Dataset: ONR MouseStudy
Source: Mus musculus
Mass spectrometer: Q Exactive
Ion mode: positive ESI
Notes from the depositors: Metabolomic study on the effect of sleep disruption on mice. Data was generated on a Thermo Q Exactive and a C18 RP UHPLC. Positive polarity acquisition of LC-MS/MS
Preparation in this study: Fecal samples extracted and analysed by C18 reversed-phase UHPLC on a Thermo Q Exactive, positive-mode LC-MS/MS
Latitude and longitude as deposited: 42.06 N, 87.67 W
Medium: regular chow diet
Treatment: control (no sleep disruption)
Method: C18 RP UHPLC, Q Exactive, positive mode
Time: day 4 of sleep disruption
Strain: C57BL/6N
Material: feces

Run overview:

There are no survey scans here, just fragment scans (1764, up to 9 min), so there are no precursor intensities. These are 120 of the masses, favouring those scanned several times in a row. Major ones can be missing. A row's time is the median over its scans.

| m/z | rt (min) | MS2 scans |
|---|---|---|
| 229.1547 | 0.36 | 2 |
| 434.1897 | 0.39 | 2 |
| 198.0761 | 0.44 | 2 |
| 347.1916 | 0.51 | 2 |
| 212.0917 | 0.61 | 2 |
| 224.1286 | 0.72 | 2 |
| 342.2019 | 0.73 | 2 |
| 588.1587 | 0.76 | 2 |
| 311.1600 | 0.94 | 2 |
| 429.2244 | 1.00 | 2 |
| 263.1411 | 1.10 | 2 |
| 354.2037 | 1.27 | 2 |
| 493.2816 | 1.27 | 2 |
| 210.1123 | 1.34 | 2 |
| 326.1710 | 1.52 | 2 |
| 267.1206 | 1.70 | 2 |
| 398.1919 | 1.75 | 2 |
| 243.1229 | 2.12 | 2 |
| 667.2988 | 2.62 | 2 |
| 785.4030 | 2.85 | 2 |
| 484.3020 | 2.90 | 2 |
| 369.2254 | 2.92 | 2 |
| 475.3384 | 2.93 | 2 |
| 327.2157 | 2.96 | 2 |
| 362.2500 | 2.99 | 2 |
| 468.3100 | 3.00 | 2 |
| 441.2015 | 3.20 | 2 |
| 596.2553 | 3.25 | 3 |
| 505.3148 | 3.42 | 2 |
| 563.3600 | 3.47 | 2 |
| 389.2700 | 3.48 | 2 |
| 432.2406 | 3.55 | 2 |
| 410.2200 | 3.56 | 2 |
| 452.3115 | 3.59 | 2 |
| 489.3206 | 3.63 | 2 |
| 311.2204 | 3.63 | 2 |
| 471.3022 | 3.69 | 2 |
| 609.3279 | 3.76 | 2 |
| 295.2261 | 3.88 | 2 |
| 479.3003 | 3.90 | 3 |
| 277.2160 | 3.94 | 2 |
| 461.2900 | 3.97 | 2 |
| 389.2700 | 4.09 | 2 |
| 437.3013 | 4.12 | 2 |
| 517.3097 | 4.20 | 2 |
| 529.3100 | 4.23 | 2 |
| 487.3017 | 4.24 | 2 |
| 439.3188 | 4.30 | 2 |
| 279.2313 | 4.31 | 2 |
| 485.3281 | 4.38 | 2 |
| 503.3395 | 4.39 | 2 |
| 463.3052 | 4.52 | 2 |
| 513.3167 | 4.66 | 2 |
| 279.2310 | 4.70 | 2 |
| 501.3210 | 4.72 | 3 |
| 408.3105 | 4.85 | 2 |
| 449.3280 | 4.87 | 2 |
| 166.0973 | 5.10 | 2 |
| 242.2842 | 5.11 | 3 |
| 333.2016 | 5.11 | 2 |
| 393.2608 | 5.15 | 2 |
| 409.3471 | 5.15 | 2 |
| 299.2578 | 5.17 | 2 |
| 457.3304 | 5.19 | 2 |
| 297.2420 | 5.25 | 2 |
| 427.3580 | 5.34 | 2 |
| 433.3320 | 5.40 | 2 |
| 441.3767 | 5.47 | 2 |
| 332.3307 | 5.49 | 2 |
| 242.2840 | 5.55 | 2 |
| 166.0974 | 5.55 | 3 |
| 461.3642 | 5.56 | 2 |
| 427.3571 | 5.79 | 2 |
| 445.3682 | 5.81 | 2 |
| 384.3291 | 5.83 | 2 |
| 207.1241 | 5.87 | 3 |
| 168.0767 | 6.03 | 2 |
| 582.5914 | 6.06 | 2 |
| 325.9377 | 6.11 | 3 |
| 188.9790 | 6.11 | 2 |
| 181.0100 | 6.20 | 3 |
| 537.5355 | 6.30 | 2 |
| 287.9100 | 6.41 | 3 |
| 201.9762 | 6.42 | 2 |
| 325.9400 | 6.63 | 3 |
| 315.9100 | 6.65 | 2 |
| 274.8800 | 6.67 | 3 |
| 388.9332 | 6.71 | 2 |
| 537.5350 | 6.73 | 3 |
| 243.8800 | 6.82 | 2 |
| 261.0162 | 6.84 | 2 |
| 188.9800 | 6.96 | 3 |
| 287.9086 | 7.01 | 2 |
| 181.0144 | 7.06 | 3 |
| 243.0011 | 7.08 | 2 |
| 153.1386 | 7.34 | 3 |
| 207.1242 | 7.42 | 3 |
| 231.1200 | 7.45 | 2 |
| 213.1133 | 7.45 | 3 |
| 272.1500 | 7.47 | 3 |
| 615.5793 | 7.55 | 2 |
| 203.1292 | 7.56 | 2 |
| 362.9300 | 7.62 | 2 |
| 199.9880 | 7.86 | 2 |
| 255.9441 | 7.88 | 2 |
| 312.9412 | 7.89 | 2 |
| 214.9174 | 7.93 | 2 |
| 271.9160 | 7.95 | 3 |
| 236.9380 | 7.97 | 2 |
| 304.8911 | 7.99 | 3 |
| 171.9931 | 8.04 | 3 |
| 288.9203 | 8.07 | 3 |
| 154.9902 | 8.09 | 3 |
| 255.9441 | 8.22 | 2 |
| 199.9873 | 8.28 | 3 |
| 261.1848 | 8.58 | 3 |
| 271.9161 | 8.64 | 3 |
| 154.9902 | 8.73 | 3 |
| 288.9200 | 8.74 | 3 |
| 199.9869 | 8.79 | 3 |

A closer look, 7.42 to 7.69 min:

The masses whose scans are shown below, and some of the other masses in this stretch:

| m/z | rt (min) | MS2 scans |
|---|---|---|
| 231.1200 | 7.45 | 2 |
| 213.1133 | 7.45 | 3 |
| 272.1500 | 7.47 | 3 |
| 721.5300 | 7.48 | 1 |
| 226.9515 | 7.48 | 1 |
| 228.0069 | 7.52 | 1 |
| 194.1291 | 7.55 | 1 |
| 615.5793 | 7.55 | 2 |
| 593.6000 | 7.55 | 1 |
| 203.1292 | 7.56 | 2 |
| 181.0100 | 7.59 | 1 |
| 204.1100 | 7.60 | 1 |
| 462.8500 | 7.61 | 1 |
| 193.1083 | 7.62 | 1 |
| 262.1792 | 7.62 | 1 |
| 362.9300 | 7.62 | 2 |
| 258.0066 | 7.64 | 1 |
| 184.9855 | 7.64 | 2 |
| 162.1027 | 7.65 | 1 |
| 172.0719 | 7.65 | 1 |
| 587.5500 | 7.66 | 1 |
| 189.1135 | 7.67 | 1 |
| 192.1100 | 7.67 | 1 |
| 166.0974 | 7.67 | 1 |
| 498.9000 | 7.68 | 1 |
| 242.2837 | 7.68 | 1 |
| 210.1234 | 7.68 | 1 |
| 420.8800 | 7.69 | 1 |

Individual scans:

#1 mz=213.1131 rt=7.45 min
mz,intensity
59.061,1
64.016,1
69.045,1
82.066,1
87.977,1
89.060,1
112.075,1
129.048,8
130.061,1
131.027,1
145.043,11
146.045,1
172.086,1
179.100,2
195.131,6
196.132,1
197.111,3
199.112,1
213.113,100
Fragments with one fitting formula: 89.060 C4H9O2+, 59.061 C2H7N2+.

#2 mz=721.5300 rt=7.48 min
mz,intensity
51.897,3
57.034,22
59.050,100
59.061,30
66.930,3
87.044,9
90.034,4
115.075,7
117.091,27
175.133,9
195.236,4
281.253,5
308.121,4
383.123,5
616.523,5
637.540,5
Fragments with one fitting formula: 87.044 C4H7O2+, 59.061 C2H7N2+, 59.050 C3H7O+, 57.034 C3H5O+.

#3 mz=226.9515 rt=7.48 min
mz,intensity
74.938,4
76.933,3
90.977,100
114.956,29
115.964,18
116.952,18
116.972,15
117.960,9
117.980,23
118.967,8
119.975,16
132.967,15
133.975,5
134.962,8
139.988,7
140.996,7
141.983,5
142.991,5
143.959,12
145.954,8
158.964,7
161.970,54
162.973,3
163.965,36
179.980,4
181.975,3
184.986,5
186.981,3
Reads as salt cluster ion. Confidence 0.80.

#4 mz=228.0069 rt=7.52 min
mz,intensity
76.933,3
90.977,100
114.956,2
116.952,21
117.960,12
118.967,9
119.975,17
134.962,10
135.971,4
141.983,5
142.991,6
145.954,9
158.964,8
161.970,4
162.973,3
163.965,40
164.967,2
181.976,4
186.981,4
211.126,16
Reads as inorganic or metal-containing ion. Confidence 0.80.

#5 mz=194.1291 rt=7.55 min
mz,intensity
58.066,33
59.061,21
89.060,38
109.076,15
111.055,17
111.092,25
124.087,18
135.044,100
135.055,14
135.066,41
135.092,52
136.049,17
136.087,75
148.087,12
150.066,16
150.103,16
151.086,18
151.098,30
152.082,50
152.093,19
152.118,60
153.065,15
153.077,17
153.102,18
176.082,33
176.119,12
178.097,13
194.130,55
Ion C10H16N3O+, likely [M+H]+ of C10H15N3O; structure open. This scan alone may not settle the call. Confidence 0.79.
Annotated peaks: 58.066 = C3H8N+; 59.061 = C2H7N2+; 109.076 = C6H9N2+ (C4H7NO lost); 111.055 = C5H7N2O+ (C5H9N lost); 111.092 = C6H11N2+ (C4H5NO lost); 124.087 = C6H10N3+ (C4H6O lost); 135.055 = C7H7N2O+ (C3H9N lost); 135.092 = C8H11N2+ (C2H5NO lost); 136.087 = C7H10N3+ (C3H6O lost); 148.087 = C8H10N3+ (C2H6O lost); 150.066 = C7H8N3O+ (C3H8 lost); 150.103 = C8H12N3+ (C2H4O lost); 151.086 = C8H11N2O+ (C2H5N lost); 152.082 = C7H10N3O+ (C3H6 lost); 152.118 = C8H14N3+ (C2H2O lost); 153.102 = C8H13N2O+ (C2H3N lost); 176.119 = C10H14N3+ (H2O lost); 178.097 = C9H12N3O+ (CH4 lost); 194.130 = C10H16N3O+ (precursor)

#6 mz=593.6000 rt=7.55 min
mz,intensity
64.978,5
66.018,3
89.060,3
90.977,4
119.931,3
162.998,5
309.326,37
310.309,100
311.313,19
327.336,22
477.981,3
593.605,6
[M+H]+ of C38H76N2O2; probably CCCCCCCCCCCCCCCCCC(=O)NCCNC(=O)CCCCCCCCCCCCCCCCC or a near isomer. Confidence 0.75.
Annotated peaks: 309.326 = C20H41N2+; 310.309 = C20H40NO+; 327.336 = C20H43N2O+; 593.605 = C38H77N2O2+ (precursor)

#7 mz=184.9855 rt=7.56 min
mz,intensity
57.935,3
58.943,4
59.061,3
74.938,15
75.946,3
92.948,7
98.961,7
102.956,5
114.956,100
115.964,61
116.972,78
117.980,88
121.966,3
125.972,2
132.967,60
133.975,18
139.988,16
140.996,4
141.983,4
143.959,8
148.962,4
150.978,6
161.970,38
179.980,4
Reads as inorganic or metal-containing ion. Confidence 0.80.

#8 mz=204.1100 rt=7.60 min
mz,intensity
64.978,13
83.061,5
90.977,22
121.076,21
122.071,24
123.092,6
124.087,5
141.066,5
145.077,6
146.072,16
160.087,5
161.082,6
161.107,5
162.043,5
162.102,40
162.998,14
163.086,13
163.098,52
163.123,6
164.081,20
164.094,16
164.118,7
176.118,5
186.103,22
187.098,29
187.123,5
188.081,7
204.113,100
Fragments with one fitting formula: 123.092 C7H11N2+, 83.061 C4H7N2+.

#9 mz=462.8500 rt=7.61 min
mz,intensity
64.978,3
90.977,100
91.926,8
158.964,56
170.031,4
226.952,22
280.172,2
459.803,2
Reads as salt cluster ion (C4H8O10Cl2Na6K+). Confidence 0.87.

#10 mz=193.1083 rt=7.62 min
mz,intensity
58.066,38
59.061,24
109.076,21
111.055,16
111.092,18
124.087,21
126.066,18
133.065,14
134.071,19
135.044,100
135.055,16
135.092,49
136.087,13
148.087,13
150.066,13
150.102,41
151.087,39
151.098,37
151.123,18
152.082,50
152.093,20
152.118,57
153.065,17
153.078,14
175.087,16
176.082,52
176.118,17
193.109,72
Best ion formula, uncertain: C9H13N4O+. This ion alone may not settle the call. Confidence 0.80.
Annotated peaks: 58.066 = C3H8N+; 59.061 = C2H7N2+; 109.076 = C6H9N2+ (C3H4N2O lost); 111.055 = C5H7N2O+ (C4H6N2 lost); 111.092 = C6H11N2+ (C3H2N2O lost); 124.087 = C6H10N3+ (C3H3NO lost); 126.066 = C5H8N3O+ (C4H5N lost); 134.071 = C7H8N3+ (C2H5NO lost); 135.055 = C7H7N2O+ (C2H6N2 lost); 135.092 = C8H11N2+ (CH2N2O lost); 136.087 = C7H10N3+ (C2H3NO lost); 148.087 = C8H10N3+ (CH3NO lost); 150.066 = C7H8N3O+ (C2H5N lost); 150.102 = C8H12N3+ (HNCO lost); 151.087 = C8H11N2O+ (CH2N2 lost); 151.098 = C7H11N4+ (C2H2O lost); 152.082 = C7H10N3O+ (C2H3N lost); 153.078 = C6H9N4O+ (C3H4 lost); 176.082 = C9H10N3O+ (NH3 lost); 193.109 = C9H13N4O+ (precursor)

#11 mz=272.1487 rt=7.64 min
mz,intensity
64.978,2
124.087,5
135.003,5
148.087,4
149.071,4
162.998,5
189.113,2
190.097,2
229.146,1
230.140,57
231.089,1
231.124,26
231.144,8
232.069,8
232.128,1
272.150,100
Best ion formula, uncertain: C14H18N5O+. This ion alone may not settle the call. Confidence 0.54.
Annotated peaks: 124.087 = C6H10N3+; 148.087 = C8H10N3+; 149.071 = C8H9N2O+; 230.140 = C12H16N5+ (C2H2O lost); 231.124 = C12H15N4O+ (C2H3N lost); 272.150 = C14H18N5O+ (precursor)

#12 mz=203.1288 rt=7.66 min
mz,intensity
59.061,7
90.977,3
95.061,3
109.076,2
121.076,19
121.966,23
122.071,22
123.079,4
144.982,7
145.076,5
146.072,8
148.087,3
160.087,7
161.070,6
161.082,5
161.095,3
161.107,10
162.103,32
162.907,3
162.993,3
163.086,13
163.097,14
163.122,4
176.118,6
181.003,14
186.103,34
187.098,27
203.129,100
The ion is C11H15N4+. Confidence 0.98.
Annotated peaks: 59.061 = C2H7N2+; 95.061 = C5H7N2+; 109.076 = C6H9N2+ (C5H6N2 lost); 121.076 = C7H9N2+ (C4H6N2 lost); 122.071 = C6H8N3+ (C5H7N lost); 145.076 = C9H9N2+ (C2H6N2 lost); 146.072 = C8H8N3+ (C3H7N lost); 148.087 = C8H10N3+ (C3H5N lost); 160.087 = C9H10N3+ (C2H5N lost); 161.082 = C8H9N4+ (C3H6 lost); 161.107 = C10H13N2+ (CH2N2 lost); 162.103 = C9H12N3+ (C2H3N lost); 163.097 = C8H11N4+ (C3H4 lost); 163.122 = C10H15N2+ (CN2 lost); 176.118 = C10H14N3+ (HCN lost); 186.103 = C11H12N3+ (NH3 lost); 187.098 = C10H11N4+ (CH4 lost); 203.129 = C11H15N4+ (precursor)

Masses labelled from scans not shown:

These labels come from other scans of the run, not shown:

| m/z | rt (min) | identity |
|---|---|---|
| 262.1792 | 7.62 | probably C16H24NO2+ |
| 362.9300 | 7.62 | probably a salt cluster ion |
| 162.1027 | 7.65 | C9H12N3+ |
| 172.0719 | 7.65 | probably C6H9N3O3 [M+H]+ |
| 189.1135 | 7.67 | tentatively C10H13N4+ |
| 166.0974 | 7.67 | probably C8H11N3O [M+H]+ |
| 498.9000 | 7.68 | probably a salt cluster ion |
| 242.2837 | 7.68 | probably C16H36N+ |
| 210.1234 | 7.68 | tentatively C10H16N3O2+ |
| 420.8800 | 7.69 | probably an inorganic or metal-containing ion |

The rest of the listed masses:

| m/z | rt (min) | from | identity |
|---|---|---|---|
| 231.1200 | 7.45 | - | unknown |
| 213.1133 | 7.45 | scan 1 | unknown |
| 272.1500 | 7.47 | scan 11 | tentatively C14H18N5O+ |
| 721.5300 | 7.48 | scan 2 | unknown |
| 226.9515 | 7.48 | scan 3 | probably a salt cluster ion |
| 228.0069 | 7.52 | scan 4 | probably an inorganic or metal-containing ion |
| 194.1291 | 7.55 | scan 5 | probably C10H15N3O [M+H]+ |
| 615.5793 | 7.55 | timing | probably [M+Na]+ of the molecule that gives 593.6000 (C38H76N2O2), usually a lab contaminant |
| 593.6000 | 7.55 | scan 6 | likely CCCCCCCCCCCCCCCCCC(=O)NCCNC(=O)CCCCCCCCCCCCCCCCC or an isomer, C38H76N2O2 [M+H]+, usually a lab contaminant |
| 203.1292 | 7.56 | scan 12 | C11H15N4+ |
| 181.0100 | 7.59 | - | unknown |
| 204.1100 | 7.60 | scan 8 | unknown |
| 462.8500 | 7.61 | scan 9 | probably a salt cluster ion |
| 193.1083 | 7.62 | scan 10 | tentatively C9H13N4O+ |
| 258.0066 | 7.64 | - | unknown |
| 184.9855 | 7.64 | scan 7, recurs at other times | probably an inorganic or metal-containing ion (perhaps background, or a peak's tail) |
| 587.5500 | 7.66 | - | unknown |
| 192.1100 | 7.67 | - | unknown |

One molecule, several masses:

- At 7.55 min, 2 masses probably come from one molecule, likely CCCCCCCCCCCCCCCCCC(=O)NCCNC(=O)CCCCCCCCCCCCCCCCC or an isomer (C38H76N2O2), usually a lab contaminant: 593.6000 [M+H]+ and 615.5793 [M+Na]+.